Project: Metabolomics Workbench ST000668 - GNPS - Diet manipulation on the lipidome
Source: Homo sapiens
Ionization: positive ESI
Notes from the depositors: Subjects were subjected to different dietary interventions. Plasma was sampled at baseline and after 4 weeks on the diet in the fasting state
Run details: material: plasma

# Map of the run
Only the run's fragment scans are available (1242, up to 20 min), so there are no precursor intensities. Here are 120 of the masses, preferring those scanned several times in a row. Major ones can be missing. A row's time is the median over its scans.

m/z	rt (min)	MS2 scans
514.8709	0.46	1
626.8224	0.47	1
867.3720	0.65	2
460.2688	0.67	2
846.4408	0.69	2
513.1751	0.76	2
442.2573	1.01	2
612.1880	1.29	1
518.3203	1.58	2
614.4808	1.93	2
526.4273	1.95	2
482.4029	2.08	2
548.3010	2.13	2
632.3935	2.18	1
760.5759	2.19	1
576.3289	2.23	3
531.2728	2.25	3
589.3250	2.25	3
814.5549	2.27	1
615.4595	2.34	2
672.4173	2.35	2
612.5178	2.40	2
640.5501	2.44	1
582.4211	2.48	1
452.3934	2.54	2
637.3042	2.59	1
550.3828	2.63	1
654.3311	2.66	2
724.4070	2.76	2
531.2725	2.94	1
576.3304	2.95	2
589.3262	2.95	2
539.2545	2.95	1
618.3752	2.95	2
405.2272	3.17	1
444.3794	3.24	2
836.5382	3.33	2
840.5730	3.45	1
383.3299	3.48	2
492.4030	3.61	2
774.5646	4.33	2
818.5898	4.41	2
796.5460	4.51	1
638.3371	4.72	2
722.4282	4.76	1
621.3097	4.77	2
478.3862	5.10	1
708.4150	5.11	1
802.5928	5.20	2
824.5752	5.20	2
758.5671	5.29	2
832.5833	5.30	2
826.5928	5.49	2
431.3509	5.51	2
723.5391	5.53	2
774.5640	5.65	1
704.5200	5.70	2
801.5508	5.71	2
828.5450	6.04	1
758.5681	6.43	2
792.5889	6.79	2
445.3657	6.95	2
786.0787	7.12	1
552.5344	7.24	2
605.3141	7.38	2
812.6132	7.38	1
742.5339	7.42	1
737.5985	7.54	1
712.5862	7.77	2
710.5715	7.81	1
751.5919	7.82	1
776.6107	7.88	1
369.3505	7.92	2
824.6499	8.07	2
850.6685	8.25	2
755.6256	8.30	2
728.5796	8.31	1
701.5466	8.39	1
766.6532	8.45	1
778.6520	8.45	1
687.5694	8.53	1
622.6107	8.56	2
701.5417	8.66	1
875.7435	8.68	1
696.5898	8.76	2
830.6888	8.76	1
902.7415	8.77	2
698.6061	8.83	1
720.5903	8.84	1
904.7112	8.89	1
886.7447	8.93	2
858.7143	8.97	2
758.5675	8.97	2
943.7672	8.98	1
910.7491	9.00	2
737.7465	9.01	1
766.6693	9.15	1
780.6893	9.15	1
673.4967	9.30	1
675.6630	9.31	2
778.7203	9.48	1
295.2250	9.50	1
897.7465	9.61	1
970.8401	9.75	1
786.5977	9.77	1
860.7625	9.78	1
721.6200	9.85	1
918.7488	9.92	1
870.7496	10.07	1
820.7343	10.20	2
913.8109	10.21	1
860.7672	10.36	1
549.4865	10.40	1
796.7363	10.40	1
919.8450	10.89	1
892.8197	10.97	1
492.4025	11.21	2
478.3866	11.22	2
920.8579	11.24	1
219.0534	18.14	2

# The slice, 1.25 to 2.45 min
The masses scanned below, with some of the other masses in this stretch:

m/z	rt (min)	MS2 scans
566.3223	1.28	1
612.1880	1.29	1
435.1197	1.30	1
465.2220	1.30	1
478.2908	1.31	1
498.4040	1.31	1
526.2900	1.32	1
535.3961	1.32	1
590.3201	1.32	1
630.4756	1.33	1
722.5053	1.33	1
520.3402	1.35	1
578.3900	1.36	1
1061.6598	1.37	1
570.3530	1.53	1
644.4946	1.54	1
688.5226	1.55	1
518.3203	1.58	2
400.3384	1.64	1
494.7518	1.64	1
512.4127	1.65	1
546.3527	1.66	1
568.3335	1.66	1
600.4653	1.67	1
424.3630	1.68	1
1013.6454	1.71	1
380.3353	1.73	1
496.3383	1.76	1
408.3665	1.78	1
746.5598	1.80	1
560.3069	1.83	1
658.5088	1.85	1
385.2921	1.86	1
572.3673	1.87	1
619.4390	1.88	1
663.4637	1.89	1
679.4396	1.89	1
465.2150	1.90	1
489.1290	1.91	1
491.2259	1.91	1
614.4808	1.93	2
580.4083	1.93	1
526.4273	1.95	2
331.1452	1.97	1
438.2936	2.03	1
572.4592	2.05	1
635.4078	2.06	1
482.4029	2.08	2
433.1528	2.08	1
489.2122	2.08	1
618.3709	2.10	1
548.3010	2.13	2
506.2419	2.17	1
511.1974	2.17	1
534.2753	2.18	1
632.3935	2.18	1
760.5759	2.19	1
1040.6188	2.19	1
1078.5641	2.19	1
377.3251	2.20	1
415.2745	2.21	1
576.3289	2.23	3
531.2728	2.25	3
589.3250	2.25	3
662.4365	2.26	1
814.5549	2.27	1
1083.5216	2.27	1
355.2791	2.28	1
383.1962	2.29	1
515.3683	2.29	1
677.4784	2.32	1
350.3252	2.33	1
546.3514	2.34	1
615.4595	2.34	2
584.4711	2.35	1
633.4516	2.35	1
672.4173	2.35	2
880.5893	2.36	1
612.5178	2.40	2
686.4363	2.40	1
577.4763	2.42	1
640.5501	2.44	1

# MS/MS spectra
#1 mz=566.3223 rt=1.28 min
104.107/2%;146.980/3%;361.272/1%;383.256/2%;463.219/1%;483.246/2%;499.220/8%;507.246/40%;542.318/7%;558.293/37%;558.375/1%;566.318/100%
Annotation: C28H50NNaO7P+; most likely C28H50NO7P as [M+Na]+. No structure assigned.

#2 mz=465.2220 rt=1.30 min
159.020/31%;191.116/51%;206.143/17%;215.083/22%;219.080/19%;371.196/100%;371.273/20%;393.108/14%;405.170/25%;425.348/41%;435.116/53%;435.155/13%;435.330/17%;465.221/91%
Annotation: Tentative composition C26H34NaO6+. This scan alone may not settle the call.

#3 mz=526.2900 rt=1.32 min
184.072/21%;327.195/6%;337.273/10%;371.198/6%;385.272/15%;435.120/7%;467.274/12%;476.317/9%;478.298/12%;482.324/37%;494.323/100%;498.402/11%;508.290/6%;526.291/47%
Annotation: Tentative composition C27H45NO7P+. Some main peaks are unassigned, so the spectrum may be mixed.

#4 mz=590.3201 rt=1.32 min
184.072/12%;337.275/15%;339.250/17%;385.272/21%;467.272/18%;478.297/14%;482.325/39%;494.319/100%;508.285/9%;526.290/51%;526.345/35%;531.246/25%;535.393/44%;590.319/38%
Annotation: Tentative composition C30H50NNaO7P+. (p = 0.56).
Peak formulas, by exact mass:
467.272 = C29H40O3P+
508.285 = C27H43NO6P+ (loss of C3H7NaO)
531.246 = C27H41NaO7P+ (loss of C3H9N)
590.319 = C30H50NNaO7P+ (precursor)

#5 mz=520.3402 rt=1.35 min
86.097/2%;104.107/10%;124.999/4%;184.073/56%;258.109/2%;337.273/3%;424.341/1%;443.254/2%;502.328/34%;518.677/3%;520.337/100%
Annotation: Level 3: LPC 18:2 | C26H50NO7P | [M+H]+.
Peak formulas, by exact mass:
86.097 = C5H12N+
104.107 = C5H14NO+
124.999 = C2H6O4P+
184.073 = C5H15NO4P+
337.273 = C21H37O3+
502.328 = C26H49NO6P+ (loss of H2O)
520.337 = C26H51NO7P+ (precursor)

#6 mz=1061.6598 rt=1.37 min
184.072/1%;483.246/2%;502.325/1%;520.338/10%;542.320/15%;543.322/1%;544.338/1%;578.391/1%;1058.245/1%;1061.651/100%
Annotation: Elutes with scan 5, and together they fit one molecule, C26H50NO7P, as [M+H]+ there and [2M+Na]+ here. The ion is then C52H100N2NaO14P2+.

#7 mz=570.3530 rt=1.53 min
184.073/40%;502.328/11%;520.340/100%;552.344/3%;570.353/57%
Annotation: C30H53NO7P+; most likely C30H52NO7P as [M+H]+. No structure assigned. (p = 0.97).
Peak formulas, by exact mass:
184.073 = C5H15NO4P+
502.328 = C26H49NO6P+ (loss of C4H4O)
520.340 = C26H51NO7P+ (loss of C4H2)
570.353 = C30H53NO7P+ (precursor)

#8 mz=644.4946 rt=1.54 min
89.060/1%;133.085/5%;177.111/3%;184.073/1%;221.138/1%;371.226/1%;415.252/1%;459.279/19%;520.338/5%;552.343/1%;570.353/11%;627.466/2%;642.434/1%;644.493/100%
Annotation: C32H70NO11+; most likely C32H66O11 as [M+NH4]+. No structure assigned. (p = 0.83).
Peak formulas, by exact mass:
89.060 = C4H9O2+
133.085 = C6H13O3+
177.111 = C8H17O4+
221.138 = C10H21O5+
415.252 = C18H39O10+
459.279 = C20H43O11+
627.466 = C32H67O11+ (loss of NH3)
644.493 = C32H70NO11+ (precursor)
Chance of each structure for C32H66O11 [M+NH4]+:
CCCCCCCCCCCCOCCOCCOCCOCCOCCOCCOCCOCCOCCOCCO 0.30
CCCCCCCCCCC(C)OCCOCCOCCOCCOCCOCCOCCOCCOCCOCCO (in silico) 0.03
CC(C)CC(C)CC(CC(C)C)OCCOCCOCCOCCOCCOCCOCCOCCOCCOCCO 0.03
none of these 0.64

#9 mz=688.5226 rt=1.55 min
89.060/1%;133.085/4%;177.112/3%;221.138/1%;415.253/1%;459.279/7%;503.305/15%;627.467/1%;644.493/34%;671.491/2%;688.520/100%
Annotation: Tentative composition C34H74NO12+. This scan alone may not settle the call.

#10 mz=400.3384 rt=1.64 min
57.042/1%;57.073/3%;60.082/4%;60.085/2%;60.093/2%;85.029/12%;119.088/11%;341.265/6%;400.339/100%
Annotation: CAR 16:0, C23H45NO4, [M+H]+; acylcarnitine by its class-specific fragments. The spectrum gives chain length, not branching or attachment site.
Peak formulas, by exact mass:
60.082 = C3H10N+
85.029 = C4H5O2+
400.339 = C23H46NO4+ (precursor)

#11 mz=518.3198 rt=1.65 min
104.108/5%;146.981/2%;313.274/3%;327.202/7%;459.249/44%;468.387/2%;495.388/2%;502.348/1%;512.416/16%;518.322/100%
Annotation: Likely the lipid LPC 16:0 (C24H50NO7P, [M+Na]+). (p = 0.74).
Peak formulas, by exact mass:
104.108 = C5H14NO+
146.981 = C2H5NaO4P+
313.274 = C19H37O3+
459.249 = C21H41NaO7P+ (loss of C3H9N)
518.322 = C24H50NNaO7P+ (precursor)

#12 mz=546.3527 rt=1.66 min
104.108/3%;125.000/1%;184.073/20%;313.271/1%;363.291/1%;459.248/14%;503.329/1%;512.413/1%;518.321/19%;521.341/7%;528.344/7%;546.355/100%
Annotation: lysophosphatidylcholine; LPC 20:3; C28H52NO7P; [M+H]+.
Peak formulas, by exact mass:
104.108 = C5H14NO+
184.073 = C5H15NO4P+
313.271 = C19H37O3+
459.248 = C23H40O7P+ (loss of C5H13N)
518.321 = C26H49NO7P+ (loss of C2H4)
528.344 = C28H51NO6P+ (loss of H2O)
546.355 = C28H53NO7P+ (precursor)

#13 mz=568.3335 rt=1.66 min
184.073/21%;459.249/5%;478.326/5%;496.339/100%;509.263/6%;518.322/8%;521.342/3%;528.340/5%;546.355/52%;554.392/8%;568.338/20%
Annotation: Elutes with scan 12, and the two masses fit one molecule, C28H52NO7P, as [M+H]+ there and [M+Na]+ here. The ion is then C28H52NNaO7P+.
Peak formulas, by exact mass:
496.339 = C24H51NO7P+ (loss of C4HNa)
509.263 = C25H43NaO7P+ (loss of C3H9N)
568.338 = C28H52NNaO7P+ (precursor)

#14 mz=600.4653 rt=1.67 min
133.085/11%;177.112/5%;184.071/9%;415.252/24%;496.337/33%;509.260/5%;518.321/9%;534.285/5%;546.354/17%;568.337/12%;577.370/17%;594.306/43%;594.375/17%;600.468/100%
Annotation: The ion is C30H66NO10+. Some main peaks are unassigned, so the spectrum may be mixed.

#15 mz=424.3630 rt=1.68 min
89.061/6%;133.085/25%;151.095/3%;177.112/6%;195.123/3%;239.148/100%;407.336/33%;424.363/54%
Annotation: [M+NH4]+ of C22H46O6; probably Laureth-5, CCCCCCCCCCCCOCCOCCOCCOCCOCCO or a near isomer. (p = 0.78).
Peak formulas, by exact mass:
239.148 = C10H23O6+
407.336 = C22H47O6+ (loss of NH3)
424.363 = C22H50NO6+ (precursor)

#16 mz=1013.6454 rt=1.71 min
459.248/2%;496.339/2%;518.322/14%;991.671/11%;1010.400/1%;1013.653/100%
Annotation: Tentative composition C48H100N2NaO14P2+. (p = 0.75)

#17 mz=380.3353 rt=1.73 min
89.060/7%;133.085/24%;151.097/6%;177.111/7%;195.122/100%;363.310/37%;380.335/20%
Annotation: [M+NH4]+ of C20H42O5; probably 3,6,9,12-Tetraoxatetracosan-1-ol, CCCCCCCCCCCCOCCOCCOCCOCCO or a near isomer. (p = 0.79).
Peak formulas, by exact mass:
151.097 = C6H15O4+
195.122 = C8H19O5+
363.310 = C20H43O5+ (loss of NH3)
380.335 = C20H46NO5+ (precursor)

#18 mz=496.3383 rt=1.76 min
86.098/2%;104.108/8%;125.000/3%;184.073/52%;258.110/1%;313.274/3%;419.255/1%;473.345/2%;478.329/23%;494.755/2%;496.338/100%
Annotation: LPC 16:0, C24H50NO7P, [M+H]+; lysophosphatidylcholine by its class-specific fragments.
Peak formulas, by exact mass:
104.108 = C5H14NO+
125.000 = C2H6O4P+
184.073 = C5H15NO4P+
313.274 = C19H37O3+
478.329 = C24H49NO6P+ (loss of H2O)
496.338 = C24H51NO7P+ (precursor)

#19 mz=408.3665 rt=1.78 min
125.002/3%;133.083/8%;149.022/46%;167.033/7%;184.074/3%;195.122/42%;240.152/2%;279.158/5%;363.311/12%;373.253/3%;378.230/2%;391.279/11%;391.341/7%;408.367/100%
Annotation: Tentative composition C22H50NO5+. This scan alone may not settle the call.

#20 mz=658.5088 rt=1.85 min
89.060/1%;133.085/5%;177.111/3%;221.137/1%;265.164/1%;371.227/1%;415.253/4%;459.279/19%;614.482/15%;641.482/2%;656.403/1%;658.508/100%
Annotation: Tentative composition C33H72NO11+. This scan alone may not settle the call. (p = 0.68).
Peak formulas, by exact mass:
89.060 = C4H9O2+
133.085 = C6H13O3+
177.111 = C8H17O4+
221.137 = C10H21O5+
371.227 = C16H35O9+
415.253 = C18H39O10+
459.279 = C20H43O11+
641.482 = C33H69O11+ (loss of NH3)
658.508 = C33H72NO11+ (precursor)
Chance of each structure for C33H68O11 [M+NH4]+:
CCCCCCCCCCCC(C)OCCOCCOCCOCCOCCOCCOCCOCCOCCOCCO 0.18
C13-Alcohol-10-ethoxylate, CCCCCCCCCCCCCOCCOCCOCCOCCOCCOCCOCCOCCOCCOCCO 0.07
none of these 0.75

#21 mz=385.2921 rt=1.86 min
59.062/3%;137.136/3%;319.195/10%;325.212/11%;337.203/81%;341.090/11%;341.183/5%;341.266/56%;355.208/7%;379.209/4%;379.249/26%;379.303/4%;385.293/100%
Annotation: The ion is C20H42NaO5+. Another ion of the same compound would help confirm this.

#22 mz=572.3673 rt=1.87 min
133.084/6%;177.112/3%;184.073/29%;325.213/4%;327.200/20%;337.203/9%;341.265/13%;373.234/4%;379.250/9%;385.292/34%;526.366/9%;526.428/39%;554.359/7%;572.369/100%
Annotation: lysophosphatidylcholine; LPC 22:4; C30H54NO7P; [M+H]+. Double-bond position and branching are not determined.
Peak formulas, by exact mass:
184.073 = C5H15NO4P+
325.213 = C15H34O5P+
341.265 = C20H37O4+
373.234 = C16H38O7P+
526.366 = C29H53NO5P+ (loss of CH2O2)
554.359 = C30H53NO6P+ (loss of H2O)
572.369 = C30H55NO7P+ (precursor)

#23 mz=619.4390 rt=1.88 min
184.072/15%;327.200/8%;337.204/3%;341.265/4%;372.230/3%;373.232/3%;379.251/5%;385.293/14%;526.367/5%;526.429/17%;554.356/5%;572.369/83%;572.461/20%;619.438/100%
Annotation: Tentative composition C31H64NaO10+. Another ion of the same compound would help confirm this.

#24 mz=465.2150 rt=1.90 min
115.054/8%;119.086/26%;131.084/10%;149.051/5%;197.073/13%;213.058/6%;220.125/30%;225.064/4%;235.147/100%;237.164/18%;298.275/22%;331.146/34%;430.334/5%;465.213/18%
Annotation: Fragments with one fitting formula: 119.086 C9H11+, 115.054 C9H7+. No formula scored well. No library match.

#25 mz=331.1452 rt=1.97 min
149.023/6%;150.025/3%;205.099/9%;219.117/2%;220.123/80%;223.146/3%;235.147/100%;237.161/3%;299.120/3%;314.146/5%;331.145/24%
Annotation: Tentative composition C19H24O3P+. Possibly formed in the source. (p = 0.83).
Peak formulas, by exact mass:
235.147 = C18H19+ (loss of CH5O3P)
331.145 = C19H24O3P+ (precursor)

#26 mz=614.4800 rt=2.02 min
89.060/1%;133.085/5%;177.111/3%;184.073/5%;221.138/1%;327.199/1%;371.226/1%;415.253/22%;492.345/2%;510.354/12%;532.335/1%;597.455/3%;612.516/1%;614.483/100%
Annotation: C31H68NO10+; most likely C31H64O10 as [M+NH4]+. No structure assigned. (p = 0.80).
Peak formulas, by exact mass:
89.060 = C4H9O2+
133.085 = C6H13O3+
177.111 = C8H17O4+
221.138 = C10H21O5+
371.226 = C16H35O9+
415.253 = C18H39O10+
597.455 = C31H65O10+ (loss of NH3)
614.483 = C31H68NO10+ (precursor)
Chance of each structure for C31H64O10 [M+NH4]+:
CCCCCCCCCCCCCOCCOCCOCCOCCOCCOCCOCCOCCOCCO 0.05
CCCCCCCC(CCCCC)OCCOCCOCCOCCOCCOCCOCCOCCOCCO 0.05
CCCCCCCCCCCC(C)OCCOCCOCCOCCOCCOCCOCCOCCOCCO (in silico) 0.03
none of these 0.87

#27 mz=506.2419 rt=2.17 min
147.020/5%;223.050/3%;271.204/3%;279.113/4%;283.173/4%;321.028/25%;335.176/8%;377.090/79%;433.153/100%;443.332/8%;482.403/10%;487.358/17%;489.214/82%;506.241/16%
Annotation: C23H42NO7P2+; most likely C23H38O7P2 as [M+NH4]+. No structure assigned. (p = 0.81).
Peak formulas, by exact mass:
147.020 = C5H8O3P+
321.028 = C11H15O7P2+
377.090 = C15H23O7P2+
433.153 = C19H31O7P2+ (loss of C4H11N)
489.214 = C23H39O7P2+ (loss of NH3)
506.241 = C23H42NO7P2+ (precursor)
Chance of each structure for C23H38O7P2 [M+NH4]+:
CC(C)(C)c1cc(C(C)(C)C)c(OP2OCC3(CO2)COP(=O)(O)OC3)c(C(C)(C)C)c1 (in silico) 0.18
none of these 0.82

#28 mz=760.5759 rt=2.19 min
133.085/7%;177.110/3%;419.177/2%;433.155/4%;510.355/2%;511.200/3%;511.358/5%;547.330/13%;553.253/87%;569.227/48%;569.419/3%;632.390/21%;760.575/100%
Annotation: Tentative composition C38H82NO13+. The call may need more than this one scan. Some main peaks are unassigned, so the spectrum may be mixed.

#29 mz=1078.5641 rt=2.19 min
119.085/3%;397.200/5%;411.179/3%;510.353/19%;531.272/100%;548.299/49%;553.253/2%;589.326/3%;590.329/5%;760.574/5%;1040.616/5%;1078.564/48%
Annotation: Tentative composition C66H80NO12+. Another ion of the same compound would help confirm this. Some main peaks are unassigned, so the spectrum may be mixed.

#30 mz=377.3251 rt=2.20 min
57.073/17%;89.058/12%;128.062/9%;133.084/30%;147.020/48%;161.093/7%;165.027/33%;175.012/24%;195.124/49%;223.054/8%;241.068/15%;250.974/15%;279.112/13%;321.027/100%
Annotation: C21H45O5+; most likely C21H44O5 as [M+H]+. No structure assigned.

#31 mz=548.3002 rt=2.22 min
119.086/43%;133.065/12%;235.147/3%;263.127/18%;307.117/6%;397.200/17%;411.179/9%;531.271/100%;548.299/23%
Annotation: C33H42NO6+; most likely C33H38O6 as [M+NH4]+. No structure assigned. (p = 0.90).
Peak formulas, by exact mass:
119.086 = C9H11+
133.065 = C9H9O+
263.127 = C15H19O4+
307.117 = C16H19O6+
397.200 = C24H29O5+
411.179 = C24H27O6+
531.271 = C33H39O6+ (loss of NH3)
548.299 = C33H42NO6+ (precursor)

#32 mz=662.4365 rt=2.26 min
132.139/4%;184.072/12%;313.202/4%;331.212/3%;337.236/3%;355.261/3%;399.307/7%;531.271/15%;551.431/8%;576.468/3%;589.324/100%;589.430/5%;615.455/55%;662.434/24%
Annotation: Tentative composition C34H65NO9P+. Some main peaks are unassigned, so the spectrum may be mixed.

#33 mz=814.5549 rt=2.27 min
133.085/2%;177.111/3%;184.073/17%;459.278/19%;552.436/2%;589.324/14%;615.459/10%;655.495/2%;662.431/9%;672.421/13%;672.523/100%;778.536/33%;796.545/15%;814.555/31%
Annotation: [M+Na]+ of PS 36:0, C42H82NO10P. (p = 0.97).
Peak formulas, by exact mass:
662.431 = C32H66NNaO9P+
672.421 = C33H64NNaO9P+
672.523 = C41H70NO6+
796.545 = C42H80NNaO9P+ (loss of H2O)
814.555 = C42H82NNaO10P+ (precursor)

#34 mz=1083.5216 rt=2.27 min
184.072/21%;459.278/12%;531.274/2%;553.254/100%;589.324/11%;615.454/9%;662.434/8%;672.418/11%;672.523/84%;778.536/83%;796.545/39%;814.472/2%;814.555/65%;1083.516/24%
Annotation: Tentative composition C66H76NaO12+. Another ion of the same compound would help confirm this.

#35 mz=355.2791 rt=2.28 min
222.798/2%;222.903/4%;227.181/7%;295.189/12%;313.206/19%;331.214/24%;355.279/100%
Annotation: The ion is C19H40NaO4+. Another ion of the same compound would help confirm this.

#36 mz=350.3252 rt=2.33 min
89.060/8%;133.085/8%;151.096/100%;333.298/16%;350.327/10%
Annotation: Tentatively 2-[2-(2-tridecoxyethoxy)ethoxy]ethanol, CCCCCCCCCCCCCOCCOCCOCCO or a related isomer (C19H40O4, [M+NH4]+). (p = 0.51).
Peak formulas, by exact mass:
151.096 = C6H15O4+
333.298 = C19H41O4+ (loss of NH3)
350.327 = C19H44NO4+ (precursor)

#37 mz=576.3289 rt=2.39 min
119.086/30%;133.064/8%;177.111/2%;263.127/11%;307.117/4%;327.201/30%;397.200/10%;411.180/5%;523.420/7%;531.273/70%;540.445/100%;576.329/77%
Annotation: Mass differences fit C2H7N to 531.273. Fragments with one fitting formula: 119.086 C9H11+. No formula scored well. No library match.

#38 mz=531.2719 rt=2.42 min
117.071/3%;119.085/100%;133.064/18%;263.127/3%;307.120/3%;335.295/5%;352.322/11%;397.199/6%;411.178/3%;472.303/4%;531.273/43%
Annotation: Fragments with one fitting formula: 119.085 C9H11+. Ranked ion formulas (unconfirmed): C25H43N2O8S+, score 0.13. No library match.

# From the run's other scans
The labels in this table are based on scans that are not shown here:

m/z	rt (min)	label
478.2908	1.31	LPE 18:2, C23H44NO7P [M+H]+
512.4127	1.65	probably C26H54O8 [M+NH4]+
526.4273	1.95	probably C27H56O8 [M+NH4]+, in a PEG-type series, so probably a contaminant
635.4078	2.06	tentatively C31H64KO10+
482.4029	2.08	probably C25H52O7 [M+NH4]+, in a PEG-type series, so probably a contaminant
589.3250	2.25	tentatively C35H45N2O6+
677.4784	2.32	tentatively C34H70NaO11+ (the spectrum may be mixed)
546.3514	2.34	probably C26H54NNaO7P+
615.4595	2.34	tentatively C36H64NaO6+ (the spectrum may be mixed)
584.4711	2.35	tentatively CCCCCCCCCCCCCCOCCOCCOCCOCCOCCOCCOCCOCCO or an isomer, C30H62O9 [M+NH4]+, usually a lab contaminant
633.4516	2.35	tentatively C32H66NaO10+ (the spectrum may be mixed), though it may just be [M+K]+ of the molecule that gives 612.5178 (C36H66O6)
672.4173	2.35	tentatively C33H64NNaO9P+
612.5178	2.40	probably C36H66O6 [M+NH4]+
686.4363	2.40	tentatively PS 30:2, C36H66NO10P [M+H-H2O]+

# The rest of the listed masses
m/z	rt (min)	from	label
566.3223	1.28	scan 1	probably C28H50NO7P [M+Na]+
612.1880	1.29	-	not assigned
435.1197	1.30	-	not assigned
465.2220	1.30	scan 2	tentatively C26H34NaO6+
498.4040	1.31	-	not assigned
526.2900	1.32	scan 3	tentatively C27H45NO7P+ (the spectrum may be mixed)
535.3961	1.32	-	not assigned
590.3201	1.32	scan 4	tentatively C30H50NNaO7P+
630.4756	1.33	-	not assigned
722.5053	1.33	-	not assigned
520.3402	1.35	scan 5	LPC 18:2, C26H50NO7P [M+H]+
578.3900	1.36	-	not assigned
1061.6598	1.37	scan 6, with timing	probably [2M+Na]+ of the molecule that gives 520.3402 (LPC 18:2)
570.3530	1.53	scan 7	probably C30H52NO7P [M+H]+
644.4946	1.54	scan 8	probably C32H66O11 [M+NH4]+
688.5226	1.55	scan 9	tentatively C34H74NO12+
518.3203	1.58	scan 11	likely LPC 16:0, C24H50NO7P [M+Na]+
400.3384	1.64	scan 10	CAR 16:0, C23H45NO4 [M+H]+
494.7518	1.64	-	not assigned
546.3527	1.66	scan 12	LPC 20:3, C28H52NO7P [M+H]+
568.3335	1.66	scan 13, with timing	probably [M+Na]+ of the molecule that gives 546.3527 (LPC 20:3)
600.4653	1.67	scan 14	probably C30H66NO10+ (the spectrum may be mixed)
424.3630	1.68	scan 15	likely Laureth-5 or an isomer, C22H46O6 [M+NH4]+, usually a lab contaminant
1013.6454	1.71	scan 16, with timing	probably [2M+Na]+ of the molecule that gives 496.3383 (LPC 16:0)
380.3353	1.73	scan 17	likely 3,6,9,12-Tetraoxatetracosan-1-ol or an isomer, C20H42O5 [M+NH4]+, usually a lab contaminant
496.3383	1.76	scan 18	LPC 16:0, C24H50NO7P [M+H]+
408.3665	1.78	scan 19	tentatively C22H50NO5+
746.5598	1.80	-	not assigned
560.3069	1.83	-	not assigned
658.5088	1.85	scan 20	tentatively C33H72NO11+, in a PEG-type series, so probably a contaminant
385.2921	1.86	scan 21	probably C20H42NaO5+
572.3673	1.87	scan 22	LPC 22:4, C30H54NO7P [M+H]+
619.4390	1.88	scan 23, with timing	probably [M+Na]+ of the molecule that gives 614.4808 (C31H64O10), in a PEG-type series, so probably a contaminant
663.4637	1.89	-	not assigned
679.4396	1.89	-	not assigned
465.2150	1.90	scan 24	not assigned
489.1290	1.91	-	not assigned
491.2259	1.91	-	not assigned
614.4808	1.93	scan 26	probably C31H64O10 [M+NH4]+, in a PEG-type series, so probably a contaminant
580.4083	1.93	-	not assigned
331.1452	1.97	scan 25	tentatively C19H24O3P+
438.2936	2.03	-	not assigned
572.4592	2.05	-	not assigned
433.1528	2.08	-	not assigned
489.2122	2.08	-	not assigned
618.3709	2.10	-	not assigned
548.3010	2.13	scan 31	probably C33H38O6 [M+NH4]+
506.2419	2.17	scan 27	probably C23H38O7P2 [M+NH4]+
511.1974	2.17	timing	probably [M+Na]+ of the molecule that gives 506.2419 (C23H38O7P2)
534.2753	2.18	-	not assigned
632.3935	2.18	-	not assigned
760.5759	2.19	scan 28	tentatively C38H82NO13+ (the spectrum may be mixed)
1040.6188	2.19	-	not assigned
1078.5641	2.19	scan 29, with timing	probably [2M+NH4]+ of the molecule that gives 548.3010 (C33H38O6)
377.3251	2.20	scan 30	probably C21H44O5 [M+H]+
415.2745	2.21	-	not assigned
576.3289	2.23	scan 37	not assigned
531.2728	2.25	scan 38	not assigned
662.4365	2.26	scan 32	tentatively C34H65NO9P+ (the spectrum may be mixed)
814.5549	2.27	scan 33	PS 36:0, C42H82NO10P [M+Na]+
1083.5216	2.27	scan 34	tentatively C66H76NaO12+
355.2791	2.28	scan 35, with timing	probably [M+Na]+ of the molecule that gives 350.3252 (tentatively 2-[2-(2-tridecoxyethoxy)ethoxy]ethanol or an isomer), usually a lab contaminant
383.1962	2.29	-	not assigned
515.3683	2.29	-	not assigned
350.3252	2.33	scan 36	tentatively 2-[2-(2-tridecoxyethoxy)ethoxy]ethanol or an isomer, C19H40O4 [M+NH4]+, usually a lab contaminant
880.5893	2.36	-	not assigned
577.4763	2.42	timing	probably [M+H-H2O]+ of the molecule that gives 612.5178 (C36H66O6)
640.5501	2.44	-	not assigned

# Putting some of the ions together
- At 1.35 min, 2 masses probably come from one molecule, LPC 18:2 (C26H50NO7P): 520.3402 [M+H]+ and 1061.6598 [2M+Na]+.
- At 1.66 min, 2 masses probably come from one molecule, LPC 20:3 (C28H52NO7P): 546.3527 [M+H]+ and 568.3335 [M+Na]+.
- At 1.76 min, 2 masses probably come from one molecule, LPC 16:0 (C24H50NO7P): 496.3383 [M+H]+ and 1013.6454 [2M+Na]+.
- At 1.93 min, 2 masses probably come from one molecule, C31H64O10, in a PEG-type series, so probably a contaminant: 614.4808 [M+NH4]+ and 619.4390 [M+Na]+.
- At 2.13 min, 2 masses probably come from one molecule, C33H38O6: 548.3010 [M+NH4]+ and 1078.5641 [2M+NH4]+.
- At 2.17 min, 2 masses probably come from one molecule, C23H38O7P2: 506.2419 [M+NH4]+ and 511.1974 [M+Na]+.
- At 2.33 min, 2 masses probably come from one molecule, tentatively 2-[2-(2-tridecoxyethoxy)ethoxy]ethanol or an isomer (C19H40O4), usually a lab contaminant: 350.3252 [M+NH4]+ and 355.2791 [M+Na]+.
- At 2.40 min, 2 masses probably come from one molecule, C36H66O6: 612.5178 [M+NH4]+ and 577.4763 [M+H-H2O]+.